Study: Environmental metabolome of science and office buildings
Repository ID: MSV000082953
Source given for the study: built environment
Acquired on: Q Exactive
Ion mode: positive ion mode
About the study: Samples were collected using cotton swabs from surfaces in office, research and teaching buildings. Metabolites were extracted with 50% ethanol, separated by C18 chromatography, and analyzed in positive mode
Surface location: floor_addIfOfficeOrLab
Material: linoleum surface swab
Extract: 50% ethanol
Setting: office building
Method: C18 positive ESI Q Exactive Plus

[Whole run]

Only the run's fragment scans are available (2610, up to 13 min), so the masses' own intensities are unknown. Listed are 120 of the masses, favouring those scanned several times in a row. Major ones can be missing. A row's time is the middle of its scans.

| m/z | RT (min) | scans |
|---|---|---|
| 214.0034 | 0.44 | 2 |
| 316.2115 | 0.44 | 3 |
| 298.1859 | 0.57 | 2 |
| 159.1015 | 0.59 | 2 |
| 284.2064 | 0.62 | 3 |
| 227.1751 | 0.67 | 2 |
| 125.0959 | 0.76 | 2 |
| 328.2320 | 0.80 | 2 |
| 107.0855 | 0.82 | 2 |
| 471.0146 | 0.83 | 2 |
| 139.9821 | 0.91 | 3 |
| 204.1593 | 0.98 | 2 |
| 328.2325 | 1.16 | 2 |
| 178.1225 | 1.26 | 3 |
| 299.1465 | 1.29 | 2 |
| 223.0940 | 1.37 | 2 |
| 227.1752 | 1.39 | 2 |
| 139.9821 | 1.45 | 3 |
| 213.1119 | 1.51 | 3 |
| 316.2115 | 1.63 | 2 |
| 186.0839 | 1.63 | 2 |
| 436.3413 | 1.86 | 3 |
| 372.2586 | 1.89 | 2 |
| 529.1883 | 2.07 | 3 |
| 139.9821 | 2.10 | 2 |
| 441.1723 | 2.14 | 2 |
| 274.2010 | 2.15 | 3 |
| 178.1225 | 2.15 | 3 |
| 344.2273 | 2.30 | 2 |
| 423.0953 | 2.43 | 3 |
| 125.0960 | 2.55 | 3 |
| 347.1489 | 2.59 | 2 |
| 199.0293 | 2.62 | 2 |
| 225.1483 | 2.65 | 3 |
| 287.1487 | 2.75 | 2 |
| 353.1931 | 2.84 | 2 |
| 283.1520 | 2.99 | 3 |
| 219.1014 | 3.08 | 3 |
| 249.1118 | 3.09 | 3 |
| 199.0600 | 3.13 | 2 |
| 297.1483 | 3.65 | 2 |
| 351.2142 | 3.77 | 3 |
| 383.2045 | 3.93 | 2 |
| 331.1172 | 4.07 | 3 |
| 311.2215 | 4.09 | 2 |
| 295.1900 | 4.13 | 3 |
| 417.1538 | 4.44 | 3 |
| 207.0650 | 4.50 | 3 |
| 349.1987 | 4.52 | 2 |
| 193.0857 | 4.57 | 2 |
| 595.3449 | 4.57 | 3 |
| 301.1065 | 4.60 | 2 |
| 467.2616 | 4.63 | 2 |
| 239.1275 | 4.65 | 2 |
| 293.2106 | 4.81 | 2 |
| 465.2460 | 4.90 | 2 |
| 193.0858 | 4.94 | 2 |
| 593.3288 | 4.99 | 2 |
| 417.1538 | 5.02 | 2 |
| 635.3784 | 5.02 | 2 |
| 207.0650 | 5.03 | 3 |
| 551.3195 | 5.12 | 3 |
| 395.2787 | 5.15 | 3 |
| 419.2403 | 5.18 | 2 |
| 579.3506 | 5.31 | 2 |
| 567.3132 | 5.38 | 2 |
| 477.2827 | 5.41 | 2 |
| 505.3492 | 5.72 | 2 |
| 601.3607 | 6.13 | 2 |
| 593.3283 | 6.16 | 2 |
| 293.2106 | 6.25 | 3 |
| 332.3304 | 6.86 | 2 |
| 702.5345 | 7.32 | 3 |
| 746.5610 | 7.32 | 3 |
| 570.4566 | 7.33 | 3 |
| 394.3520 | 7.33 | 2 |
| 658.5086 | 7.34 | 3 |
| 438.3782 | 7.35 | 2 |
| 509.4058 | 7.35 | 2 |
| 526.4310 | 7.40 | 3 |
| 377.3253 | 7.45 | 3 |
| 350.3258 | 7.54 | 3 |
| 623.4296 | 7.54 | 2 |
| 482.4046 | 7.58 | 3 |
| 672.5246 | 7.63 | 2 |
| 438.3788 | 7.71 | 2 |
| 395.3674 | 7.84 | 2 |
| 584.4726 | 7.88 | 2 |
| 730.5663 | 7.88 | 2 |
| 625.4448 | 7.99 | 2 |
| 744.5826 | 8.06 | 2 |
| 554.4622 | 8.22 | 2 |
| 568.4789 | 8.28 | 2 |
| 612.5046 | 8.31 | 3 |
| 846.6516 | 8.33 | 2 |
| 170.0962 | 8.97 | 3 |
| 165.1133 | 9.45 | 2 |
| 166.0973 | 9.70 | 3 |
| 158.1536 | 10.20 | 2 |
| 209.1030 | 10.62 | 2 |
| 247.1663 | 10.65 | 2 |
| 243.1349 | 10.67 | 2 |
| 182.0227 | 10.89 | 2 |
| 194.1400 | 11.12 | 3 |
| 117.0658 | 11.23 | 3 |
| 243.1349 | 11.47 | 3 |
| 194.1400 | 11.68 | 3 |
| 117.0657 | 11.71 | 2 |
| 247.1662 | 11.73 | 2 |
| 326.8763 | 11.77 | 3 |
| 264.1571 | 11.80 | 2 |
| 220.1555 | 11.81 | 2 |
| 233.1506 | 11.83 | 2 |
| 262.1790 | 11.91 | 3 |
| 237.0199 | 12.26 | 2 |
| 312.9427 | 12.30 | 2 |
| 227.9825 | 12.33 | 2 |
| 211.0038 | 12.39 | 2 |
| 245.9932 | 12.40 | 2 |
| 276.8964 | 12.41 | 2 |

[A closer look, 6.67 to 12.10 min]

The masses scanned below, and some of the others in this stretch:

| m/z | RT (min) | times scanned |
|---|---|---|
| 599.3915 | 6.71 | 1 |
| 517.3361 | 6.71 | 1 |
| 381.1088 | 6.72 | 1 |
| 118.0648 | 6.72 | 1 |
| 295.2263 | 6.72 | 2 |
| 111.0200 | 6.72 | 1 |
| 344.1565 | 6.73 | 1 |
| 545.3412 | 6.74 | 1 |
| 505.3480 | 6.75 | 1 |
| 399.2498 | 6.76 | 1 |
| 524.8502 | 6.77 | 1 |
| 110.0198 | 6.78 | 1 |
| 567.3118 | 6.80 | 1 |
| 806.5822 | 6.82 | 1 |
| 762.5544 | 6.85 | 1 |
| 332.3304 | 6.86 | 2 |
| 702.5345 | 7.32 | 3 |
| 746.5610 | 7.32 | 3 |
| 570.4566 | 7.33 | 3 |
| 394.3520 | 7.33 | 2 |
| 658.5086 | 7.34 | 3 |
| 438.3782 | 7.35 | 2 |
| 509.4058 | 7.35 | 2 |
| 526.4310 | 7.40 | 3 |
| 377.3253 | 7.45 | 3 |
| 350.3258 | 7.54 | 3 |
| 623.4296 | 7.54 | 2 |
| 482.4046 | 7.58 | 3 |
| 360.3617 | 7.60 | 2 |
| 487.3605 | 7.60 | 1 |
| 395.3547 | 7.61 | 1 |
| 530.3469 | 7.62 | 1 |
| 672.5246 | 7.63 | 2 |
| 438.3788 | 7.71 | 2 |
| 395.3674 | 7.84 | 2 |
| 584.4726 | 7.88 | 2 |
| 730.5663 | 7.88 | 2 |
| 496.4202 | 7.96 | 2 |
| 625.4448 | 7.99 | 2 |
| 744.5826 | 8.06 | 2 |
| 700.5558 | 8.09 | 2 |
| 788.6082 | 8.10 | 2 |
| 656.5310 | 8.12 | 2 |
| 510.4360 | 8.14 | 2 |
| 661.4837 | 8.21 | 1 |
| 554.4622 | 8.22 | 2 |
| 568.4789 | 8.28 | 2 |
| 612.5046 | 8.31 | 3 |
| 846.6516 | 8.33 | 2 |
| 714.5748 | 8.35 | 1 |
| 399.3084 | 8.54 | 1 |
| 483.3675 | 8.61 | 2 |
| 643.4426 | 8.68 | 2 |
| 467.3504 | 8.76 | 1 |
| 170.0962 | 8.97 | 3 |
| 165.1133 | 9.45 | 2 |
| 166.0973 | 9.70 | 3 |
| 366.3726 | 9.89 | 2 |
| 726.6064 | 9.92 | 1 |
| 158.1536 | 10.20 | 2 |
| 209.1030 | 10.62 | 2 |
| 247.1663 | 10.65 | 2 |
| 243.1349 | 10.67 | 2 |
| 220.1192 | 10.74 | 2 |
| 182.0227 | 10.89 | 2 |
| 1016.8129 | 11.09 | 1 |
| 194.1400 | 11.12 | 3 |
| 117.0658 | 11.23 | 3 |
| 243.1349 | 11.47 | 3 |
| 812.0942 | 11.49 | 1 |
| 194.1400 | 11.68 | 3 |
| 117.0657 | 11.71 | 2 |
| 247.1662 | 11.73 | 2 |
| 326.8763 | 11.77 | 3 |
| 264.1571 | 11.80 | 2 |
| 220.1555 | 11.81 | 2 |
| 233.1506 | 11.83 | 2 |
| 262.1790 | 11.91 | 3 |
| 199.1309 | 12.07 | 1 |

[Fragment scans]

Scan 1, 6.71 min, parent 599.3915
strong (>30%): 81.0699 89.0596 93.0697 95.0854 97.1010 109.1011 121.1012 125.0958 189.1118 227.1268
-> By mass alone: 125.0958 C8H13O+, 121.1012 C9H13+, 109.1011 C8H13+, 97.1010 C7H13+, 95.0854 C7H11+, 93.0697 C7H9+, 89.0596 C4H9O2+, 81.0699 C6H9+. Formula candidates: C29H60O10P+ 0.22; C34H56NaO7+ 0.20.

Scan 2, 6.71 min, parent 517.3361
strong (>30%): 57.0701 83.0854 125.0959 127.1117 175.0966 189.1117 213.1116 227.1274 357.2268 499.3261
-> Best ion formula, uncertain: C27H49O9+.
Peaks: m/z 499.3261 C27H47O8+ | m/z 357.2268 C19H33O6+ | m/z 227.1274 C12H19O4+ | m/z 213.1116 C11H17O4+ | m/z 189.1117 C9H17O4+ | m/z 175.0966 C8H15O4+ | m/z 127.1117 C8H15O+ | m/z 125.0959 C8H13O+ | m/z 83.0854 C6H11+ | m/z 57.0701 C4H9+

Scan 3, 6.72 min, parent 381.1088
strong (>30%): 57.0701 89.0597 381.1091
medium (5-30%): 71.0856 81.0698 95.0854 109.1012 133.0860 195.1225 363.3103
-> By mass alone: 133.0860 C6H13O3+, 109.1012 C8H13+, 95.0854 C7H11+, 89.0597 C4H9O2+, 81.0698 C6H9+, 71.0856 C5H11+, 57.0701 C4H9+. Formula candidates: C19H22ClO6+ 0.12.

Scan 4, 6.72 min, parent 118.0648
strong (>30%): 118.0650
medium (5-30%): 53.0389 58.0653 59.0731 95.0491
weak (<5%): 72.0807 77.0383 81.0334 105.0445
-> Best ion formula, uncertain: C8H8N+.

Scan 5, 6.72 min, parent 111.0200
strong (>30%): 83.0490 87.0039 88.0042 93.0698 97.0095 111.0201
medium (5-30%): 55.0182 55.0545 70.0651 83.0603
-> By mass alone: 55.0182 C3H3O+.

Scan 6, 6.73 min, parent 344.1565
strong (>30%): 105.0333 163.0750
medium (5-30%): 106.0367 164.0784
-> Tentatively Di(propylene glycol) dibenzoate, CC(COCC(C)OC(=O)c1ccccc1)OC(=O)c1ccccc1 (C20H22O5, [M+H]+). The selected precursor is its M+1 isotope peak. Estimated probability 0.55.

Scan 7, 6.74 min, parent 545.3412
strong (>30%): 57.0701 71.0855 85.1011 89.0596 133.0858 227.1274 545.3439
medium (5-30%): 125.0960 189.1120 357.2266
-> By mass alone: 133.0858 C6H13O3+, 125.0960 C8H13O+, 89.0596 C4H9O2+, 85.1011 C6H13+, 71.0855 C5H11+, 57.0701 C4H9+. Formula candidates: C27H49N2O9+ 0.13.

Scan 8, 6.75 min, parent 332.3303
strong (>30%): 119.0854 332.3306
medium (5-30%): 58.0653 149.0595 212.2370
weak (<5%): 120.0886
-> Likely dodecyl-[(4-ethylphenyl)methyl]-dimethylazanium, CCCCCCCCCCCC[N+](C)(C)Cc1ccc(CC)cc1 or a close isomer (C23H42N, [M]+). Estimated probability 0.72.
Peaks: m/z 332.3306 precursor | m/z 212.2370 C14H30N+ | m/z 119.0854 C9H11+ | m/z 58.0653 C3H8N+

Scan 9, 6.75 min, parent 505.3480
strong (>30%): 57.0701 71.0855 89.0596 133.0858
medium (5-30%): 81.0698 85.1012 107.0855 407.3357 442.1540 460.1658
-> By mass alone: 133.0858 C6H13O3+, 107.0855 C8H11+, 89.0596 C4H9O2+, 85.1012 C6H13+, 81.0698 C6H9+, 71.0855 C5H11+, 57.0701 C4H9+. Formula candidates: C25H49N2O8+ 0.38.

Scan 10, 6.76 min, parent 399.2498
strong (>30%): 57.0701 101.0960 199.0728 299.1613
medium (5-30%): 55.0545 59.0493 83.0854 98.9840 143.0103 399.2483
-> Likely Tri(butoxyethyl)phosphate, CCCCOCCOP(=O)(OCCOCCCC)OCCOCCCC (C18H39O7P, [M+H]+). Estimated probability 0.80.
Ranked candidates for C18H39O7P [M+H]+: Tri(butoxyethyl)phosphate, CCCCOCCOP(=O)(OCCOCCCC)OCCOCCCC (0.80) | none of these (0.20)
Peaks: m/z 399.2483 precursor | m/z 299.1613 C12H28O6P+ (*OP(=O)(OCCOCCCC)OCCOCCCC) | m/z 199.0728 C6H16O5P+ | m/z 143.0103 C2H8O5P+ | m/z 101.0960 C6H13O+ (*CCOCCCC) | m/z 98.9840 H4O4P+ | m/z 83.0854 C6H11+ | m/z 59.0493 C3H7O+ | m/z 57.0701 C4H9+ (*CCCC) | m/z 55.0545 C4H7+

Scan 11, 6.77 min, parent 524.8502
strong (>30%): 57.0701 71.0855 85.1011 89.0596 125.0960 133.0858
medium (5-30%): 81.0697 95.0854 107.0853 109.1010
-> By mass alone: 133.0858 C6H13O3+, 125.0960 C8H13O+, 109.1010 C8H13+, 107.0853 C8H11+, 95.0854 C7H11+, 89.0596 C4H9O2+, 85.1011 C6H13+, 81.0697 C6H9+, 71.0855 C5H11+, 57.0701 C4H9+.

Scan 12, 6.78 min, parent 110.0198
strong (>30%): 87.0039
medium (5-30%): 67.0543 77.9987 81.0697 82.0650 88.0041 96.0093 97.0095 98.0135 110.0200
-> Not annotated.

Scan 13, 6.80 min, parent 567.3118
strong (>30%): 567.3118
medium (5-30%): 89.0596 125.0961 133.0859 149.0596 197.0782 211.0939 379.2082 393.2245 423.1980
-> Best ion formula, uncertain: C28H48NaO10+.
Peaks: m/z 567.3118 precursor | m/z 423.1980 C20H32NaO8+ | m/z 393.2245 C20H34NaO6+ | m/z 379.2082 C19H32NaO6+ | m/z 211.0939 C9H16NaO4+ | m/z 197.0782 C8H14NaO4+ | m/z 149.0596 C9H9O2+ | m/z 133.0859 C6H13O3+ | m/z 125.0961 C8H13O+ | m/z 89.0596 C4H9O2+

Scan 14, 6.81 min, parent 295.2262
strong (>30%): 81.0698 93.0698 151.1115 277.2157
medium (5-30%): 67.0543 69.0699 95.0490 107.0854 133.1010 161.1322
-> Likely formula C18H30O3 ([M+H]+, ion C18H31O3+). Estimated probability 0.99.
Peaks: m/z 277.2157 C18H29O2+ | m/z 161.1322 C12H17+ | m/z 151.1115 C10H15O+ | m/z 133.1010 C10H13+ | m/z 107.0854 C8H11+ | m/z 95.0490 C6H7O+ | m/z 93.0698 C7H9+ | m/z 81.0698 C6H9+ | m/z 69.0699 C5H9+ | m/z 67.0543 C5H7+

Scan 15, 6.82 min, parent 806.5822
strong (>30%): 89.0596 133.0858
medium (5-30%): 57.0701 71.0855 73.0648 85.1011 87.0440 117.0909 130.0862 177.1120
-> [M+NH4]+ of C39H80O15; a weak lead is CCCCCCCCCCCOCCOCCOCCOCCOCCOCCOCCOCCOCCOCCOCCOCCOCCOCCO or something close to it. Estimated probability 0.52.
Ranked candidates for C39H80O15 [M+NH4]+: CCCCCCCCCCCOCCOCCOCCOCCOCCOCCOCCOCCOCCOCCOCCOCCOCCOCCO (0.38) | none of these (0.62)
Peaks: m/z 177.1120 C8H17O4+ | m/z 133.0858 C6H13O3+ | m/z 117.0909 C6H13O2+ | m/z 89.0596 C4H9O2+ | m/z 87.0440 C4H7O2+ | m/z 85.1011 C6H13+ | m/z 73.0648 C4H9O+ | m/z 71.0855 C5H11+ | m/z 57.0701 C4H9+

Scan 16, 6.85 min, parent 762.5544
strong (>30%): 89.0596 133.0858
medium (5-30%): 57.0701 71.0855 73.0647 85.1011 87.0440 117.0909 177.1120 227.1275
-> Likely formula C37H76O14 ([M+NH4]+, ion C37H80NO14+). Estimated probability 0.87.
Ranked candidates for C37H76O14 [M+NH4]+: CCCCCCCCCCCOCCOCCOCCOCCOCCOCCOCCOCCOCCOCCOCCOCCOCCO (0.46) | none of these (0.54)
Peaks: m/z 227.1275 C12H19O4+ | m/z 177.1120 C8H17O4+ | m/z 133.0858 C6H13O3+ | m/z 117.0909 C6H13O2+ | m/z 89.0596 C4H9O2+ | m/z 87.0440 C4H7O2+ | m/z 85.1011 C6H13+ | m/z 73.0647 C4H9O+ | m/z 71.0855 C5H11+ | m/z 57.0701 C4H9+

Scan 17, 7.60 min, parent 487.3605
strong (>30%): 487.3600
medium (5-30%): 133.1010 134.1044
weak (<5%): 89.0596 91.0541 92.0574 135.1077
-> Likely formula C25H52O7 ([M+Na]+, ion C25H52NaO7+). Estimated probability 0.93. Class: Organooxygen compounds. Another ion of the same compound would help confirm this.
Peaks: m/z 487.3600 precursor | m/z 133.1010 C10H13+ | m/z 91.0541 C7H7+

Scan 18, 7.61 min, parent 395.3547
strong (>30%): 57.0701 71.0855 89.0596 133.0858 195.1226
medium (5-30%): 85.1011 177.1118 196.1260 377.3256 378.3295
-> Best ion formula, uncertain: C21H48NO5+. The selected precursor is its M+1 isotope peak. Estimated probability 0.66.

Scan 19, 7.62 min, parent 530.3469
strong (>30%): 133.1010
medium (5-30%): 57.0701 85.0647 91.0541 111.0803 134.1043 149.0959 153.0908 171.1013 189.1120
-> Composition C31H48NO6+; not identified further. Estimated probability 0.97. Class: Benzene and substituted derivatives.
Peaks: m/z 189.1120 C9H17O4+ | m/z 171.1013 C9H15O3+ | m/z 153.0908 C9H13O2+ | m/z 149.0959 C10H13O+ | m/z 133.1010 C10H13+ | m/z 111.0803 C7H11O+ | m/z 91.0541 C7H7+ | m/z 85.0647 C5H9O+ | m/z 57.0701 C4H9+

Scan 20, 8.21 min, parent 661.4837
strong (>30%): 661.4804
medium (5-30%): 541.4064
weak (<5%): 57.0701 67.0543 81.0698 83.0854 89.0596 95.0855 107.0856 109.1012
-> By mass alone: 109.1012 C8H13+, 107.0856 C8H11+, 95.0855 C7H11+, 89.0596 C4H9O2+, 83.0854 C6H11+, 81.0698 C6H9+, 67.0543 C5H7+, 57.0701 C4H9+.

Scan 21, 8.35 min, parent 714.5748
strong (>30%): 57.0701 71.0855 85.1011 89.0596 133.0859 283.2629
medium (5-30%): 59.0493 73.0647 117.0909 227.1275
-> Likely formula C37H76O11 ([M+NH4]+, ion C37H80NO11+). Estimated probability 0.81.
Ranked candidates for C37H76O11 [M+NH4]+: CCCCCCCCCCCCCOCC(C)OCC(C)OCC(C)OCC(C)OCCOCCOCCOCCOCCOCCO (0.43) | CCCCCCCCCCCCCCOCC(C)OCC(C)OCC(C)OCCOCCOCCOCCOCCOCCOCCO (0.05) | none of these (0.52)
Peaks: m/z 283.2629 C18H35O2+ | m/z 227.1275 C12H19O4+ | m/z 117.0909 C6H13O2+ | m/z 85.1011 C6H13+ | m/z 73.0647 C4H9O+ | m/z 71.0855 C5H11+ | m/z 59.0493 C3H7O+ | m/z 57.0701 C4H9+

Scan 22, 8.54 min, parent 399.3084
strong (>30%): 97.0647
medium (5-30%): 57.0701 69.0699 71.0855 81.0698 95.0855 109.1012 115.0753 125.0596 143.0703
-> Best ion formula, uncertain: C23H43O5+. Estimated probability 0.74.
Peaks: m/z 143.0703 C7H11O3+ | m/z 125.0596 C7H9O2+ | m/z 115.0753 C6H11O2+ | m/z 109.1012 C8H13+ | m/z 97.0647 C6H9O+ | m/z 95.0855 C7H11+ | m/z 81.0698 C6H9+ | m/z 71.0855 C5H11+ | m/z 69.0699 C5H9+ | m/z 57.0701 C4H9+

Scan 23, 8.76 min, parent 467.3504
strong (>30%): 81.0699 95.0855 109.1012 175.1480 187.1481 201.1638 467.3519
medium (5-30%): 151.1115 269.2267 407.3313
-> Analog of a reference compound (CC(=CCCC(C)C1CCC2(C)C3=CCC4C(C)(C)C(=O)CCC4(C)C3CCC12C)C(=O)O); mass difference +12.0000, +C. (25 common, 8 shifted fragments) Formula C31H46O3, [M+H]+. The link is tentative.
Peaks: m/z 467.3519 precursor | m/z 201.1638 C15H21+ | m/z 187.1481 C14H19+ | m/z 175.1480 C13H19+ | m/z 109.1012 C8H13+ | m/z 95.0855 C7H11+ | m/z 81.0699 C6H9+

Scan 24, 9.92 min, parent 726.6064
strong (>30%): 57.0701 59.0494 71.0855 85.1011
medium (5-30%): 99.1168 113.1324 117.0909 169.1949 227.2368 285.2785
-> Likely formula C39H80O10 ([M+NH4]+, ion C39H84NO10+). Estimated probability 0.93.
Ranked candidates for C39H80O10 [M+NH4]+: CCCCCCCCCCCCOCC(C)OCC(C)OCC(C)OCC(C)OCC(C)OCC(C)OCC(C)OCC(C)OCC(C)O (in silico) (0.13) | CCCCCCCCCCCCOC(C)COC(C)COC(C)COC(C)COC(C)COC(C)COC(C)COC(C)COC(C)CO (0.10) | none of these (0.77)
Peaks: m/z 285.2785 C18H37O2+ | m/z 227.2368 C15H31O+ | m/z 169.1949 C12H25+ | m/z 117.0909 C6H13O2+ | m/z 113.1324 C8H17+ | m/z 99.1168 C7H15+ | m/z 85.1011 C6H13+ | m/z 71.0855 C5H11+ | m/z 59.0494 C3H7O+ | m/z 57.0701 C4H9+

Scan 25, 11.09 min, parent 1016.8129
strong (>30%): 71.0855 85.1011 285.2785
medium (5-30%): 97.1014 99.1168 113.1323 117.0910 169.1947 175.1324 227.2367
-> By mass alone: 169.1947 C12H25+, 117.0910 C6H13O2+, 113.1323 C8H17+, 99.1168 C7H15+, 97.1014 C7H13+, 85.1011 C6H13+, 71.0855 C5H11+.

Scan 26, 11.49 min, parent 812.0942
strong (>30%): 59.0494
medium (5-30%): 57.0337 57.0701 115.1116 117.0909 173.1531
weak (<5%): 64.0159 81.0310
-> By mass alone: 173.1531 C10H21O2+, 117.0909 C6H13O2+, 115.1116 C7H15O+, 59.0494 C3H7O+, 57.0701 C4H9+, 57.0337 C3H5O+.

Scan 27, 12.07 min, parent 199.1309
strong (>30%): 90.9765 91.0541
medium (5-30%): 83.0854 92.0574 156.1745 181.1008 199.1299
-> Composition C14H16N+; not identified further. The selected precursor is its M+1 isotope peak.

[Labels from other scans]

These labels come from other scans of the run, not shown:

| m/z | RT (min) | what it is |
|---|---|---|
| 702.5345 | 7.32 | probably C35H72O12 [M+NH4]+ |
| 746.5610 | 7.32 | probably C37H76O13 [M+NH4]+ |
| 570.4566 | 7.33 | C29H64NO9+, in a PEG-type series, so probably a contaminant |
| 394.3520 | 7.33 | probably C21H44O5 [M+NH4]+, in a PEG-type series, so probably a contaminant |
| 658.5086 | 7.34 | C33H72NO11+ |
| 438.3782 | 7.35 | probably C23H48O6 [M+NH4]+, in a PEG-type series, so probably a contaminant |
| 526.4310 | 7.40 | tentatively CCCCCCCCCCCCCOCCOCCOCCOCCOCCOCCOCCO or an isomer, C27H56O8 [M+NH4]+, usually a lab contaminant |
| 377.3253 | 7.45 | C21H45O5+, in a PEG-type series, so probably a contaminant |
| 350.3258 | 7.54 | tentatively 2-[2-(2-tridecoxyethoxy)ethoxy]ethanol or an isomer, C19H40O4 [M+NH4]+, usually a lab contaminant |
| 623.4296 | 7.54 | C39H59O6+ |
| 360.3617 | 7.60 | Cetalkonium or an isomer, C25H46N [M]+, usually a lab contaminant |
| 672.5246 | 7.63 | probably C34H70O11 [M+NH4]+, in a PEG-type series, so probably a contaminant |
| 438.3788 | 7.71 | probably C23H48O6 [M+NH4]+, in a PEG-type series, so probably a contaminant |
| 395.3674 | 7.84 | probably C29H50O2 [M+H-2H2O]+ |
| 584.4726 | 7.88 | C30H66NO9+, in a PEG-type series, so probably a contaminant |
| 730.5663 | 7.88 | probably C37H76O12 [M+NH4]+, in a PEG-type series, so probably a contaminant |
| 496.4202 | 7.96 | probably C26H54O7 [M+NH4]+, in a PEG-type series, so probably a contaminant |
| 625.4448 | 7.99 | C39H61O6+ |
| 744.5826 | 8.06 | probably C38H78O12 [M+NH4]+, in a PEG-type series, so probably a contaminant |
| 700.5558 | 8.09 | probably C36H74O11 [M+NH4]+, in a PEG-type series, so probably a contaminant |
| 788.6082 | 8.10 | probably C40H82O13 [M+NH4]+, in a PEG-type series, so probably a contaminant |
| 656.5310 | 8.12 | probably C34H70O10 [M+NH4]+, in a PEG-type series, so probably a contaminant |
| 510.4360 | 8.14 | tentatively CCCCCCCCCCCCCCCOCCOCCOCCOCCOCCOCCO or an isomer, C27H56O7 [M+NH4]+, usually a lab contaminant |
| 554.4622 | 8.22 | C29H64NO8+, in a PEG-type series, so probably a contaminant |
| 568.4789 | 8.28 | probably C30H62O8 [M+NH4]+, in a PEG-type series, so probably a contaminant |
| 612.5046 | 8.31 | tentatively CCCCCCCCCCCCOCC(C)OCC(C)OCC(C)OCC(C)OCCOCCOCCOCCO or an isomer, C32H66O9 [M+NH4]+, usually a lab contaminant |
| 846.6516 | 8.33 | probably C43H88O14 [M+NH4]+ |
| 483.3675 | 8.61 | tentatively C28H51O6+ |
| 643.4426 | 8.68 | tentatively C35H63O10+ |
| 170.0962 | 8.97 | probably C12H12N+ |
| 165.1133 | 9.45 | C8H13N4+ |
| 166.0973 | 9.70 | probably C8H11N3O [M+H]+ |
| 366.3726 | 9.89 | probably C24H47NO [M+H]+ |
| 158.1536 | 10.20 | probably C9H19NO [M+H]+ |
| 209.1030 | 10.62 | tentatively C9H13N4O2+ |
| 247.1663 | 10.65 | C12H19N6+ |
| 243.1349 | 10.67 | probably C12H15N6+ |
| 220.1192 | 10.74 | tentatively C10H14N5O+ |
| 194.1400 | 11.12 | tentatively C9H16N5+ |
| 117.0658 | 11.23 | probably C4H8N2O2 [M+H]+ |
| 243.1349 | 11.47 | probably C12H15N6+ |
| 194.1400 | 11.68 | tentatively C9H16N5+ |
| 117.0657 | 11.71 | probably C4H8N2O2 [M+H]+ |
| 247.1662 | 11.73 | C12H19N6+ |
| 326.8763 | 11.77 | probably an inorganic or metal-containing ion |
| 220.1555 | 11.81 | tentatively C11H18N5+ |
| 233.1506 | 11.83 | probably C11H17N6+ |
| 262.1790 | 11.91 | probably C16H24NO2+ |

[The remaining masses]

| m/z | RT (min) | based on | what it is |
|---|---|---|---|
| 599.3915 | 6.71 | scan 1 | not assigned |
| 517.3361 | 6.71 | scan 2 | tentatively C27H49O9+ |
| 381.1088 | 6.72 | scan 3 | not assigned |
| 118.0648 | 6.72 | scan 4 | tentatively C8H8N+ |
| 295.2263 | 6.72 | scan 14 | probably C18H30O3 [M+H]+ |
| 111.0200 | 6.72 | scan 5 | not assigned |
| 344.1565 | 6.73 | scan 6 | perhaps an isotope peak of C20H23O5+ |
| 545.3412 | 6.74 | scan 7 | not assigned |
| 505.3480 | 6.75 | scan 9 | not assigned |
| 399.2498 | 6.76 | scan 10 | likely Tri(butoxyethyl)phosphate, C18H39O7P [M+H]+, usually a lab contaminant |
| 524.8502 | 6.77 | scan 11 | not assigned |
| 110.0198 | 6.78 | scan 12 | not assigned |
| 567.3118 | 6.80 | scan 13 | tentatively C28H48NaO10+ |
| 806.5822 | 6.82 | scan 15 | tentatively CCCCCCCCCCCOCCOCCOCCOCCOCCOCCOCCOCCOCCOCCOCCOCCOCCOCCO or an isomer, C39H80O15 [M+NH4]+, usually a lab contaminant |
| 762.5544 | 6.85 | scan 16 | probably C37H76O14 [M+NH4]+, in a PEG-type series, so probably a contaminant |
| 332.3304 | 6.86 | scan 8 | likely dodecyl-[(4-ethylphenyl)methyl]-dimethylazanium or an isomer, C23H42N [M]+, usually a lab contaminant |
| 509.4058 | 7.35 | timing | probably [M+H]+ of the molecule that gives 526.4310 (tentatively CCCCCCCCCCCCCOCCOCCOCCOCCOCCOCCOCCO or an isomer), usually a lab contaminant |
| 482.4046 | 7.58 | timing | probably [M+NH4]+ of the molecule that gives 487.3605 (C25H52O7) |
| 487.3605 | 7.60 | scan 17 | probably C25H52O7 [M+Na]+ |
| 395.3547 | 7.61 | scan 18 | perhaps an isotope peak of C21H48NO5+ |
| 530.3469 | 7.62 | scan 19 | C31H48NO6+ |
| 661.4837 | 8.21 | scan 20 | not assigned |
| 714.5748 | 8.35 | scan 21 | probably C37H76O11 [M+NH4]+ |
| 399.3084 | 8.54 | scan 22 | tentatively C23H43O5+ |
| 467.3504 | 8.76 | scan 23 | probably C31H46O3 [M+H]+ |
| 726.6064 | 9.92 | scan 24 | probably C39H80O10 [M+NH4]+ |
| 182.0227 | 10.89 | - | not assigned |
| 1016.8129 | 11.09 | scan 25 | not assigned |
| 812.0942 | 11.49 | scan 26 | not assigned |
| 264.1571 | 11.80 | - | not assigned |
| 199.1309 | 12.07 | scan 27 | perhaps an isotope peak of C14H16N+ |

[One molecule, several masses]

- At 7.40 min, 2 masses probably come from one molecule, tentatively CCCCCCCCCCCCCOCCOCCOCCOCCOCCOCCOCCO or an isomer (C27H56O8), usually a lab contaminant: 526.4310 [M+NH4]+ and 509.4058 [M+H]+.
- At 7.60 min, 2 masses probably come from one molecule, C25H52O7: 487.3605 [M+Na]+ and 482.4046 [M+NH4]+.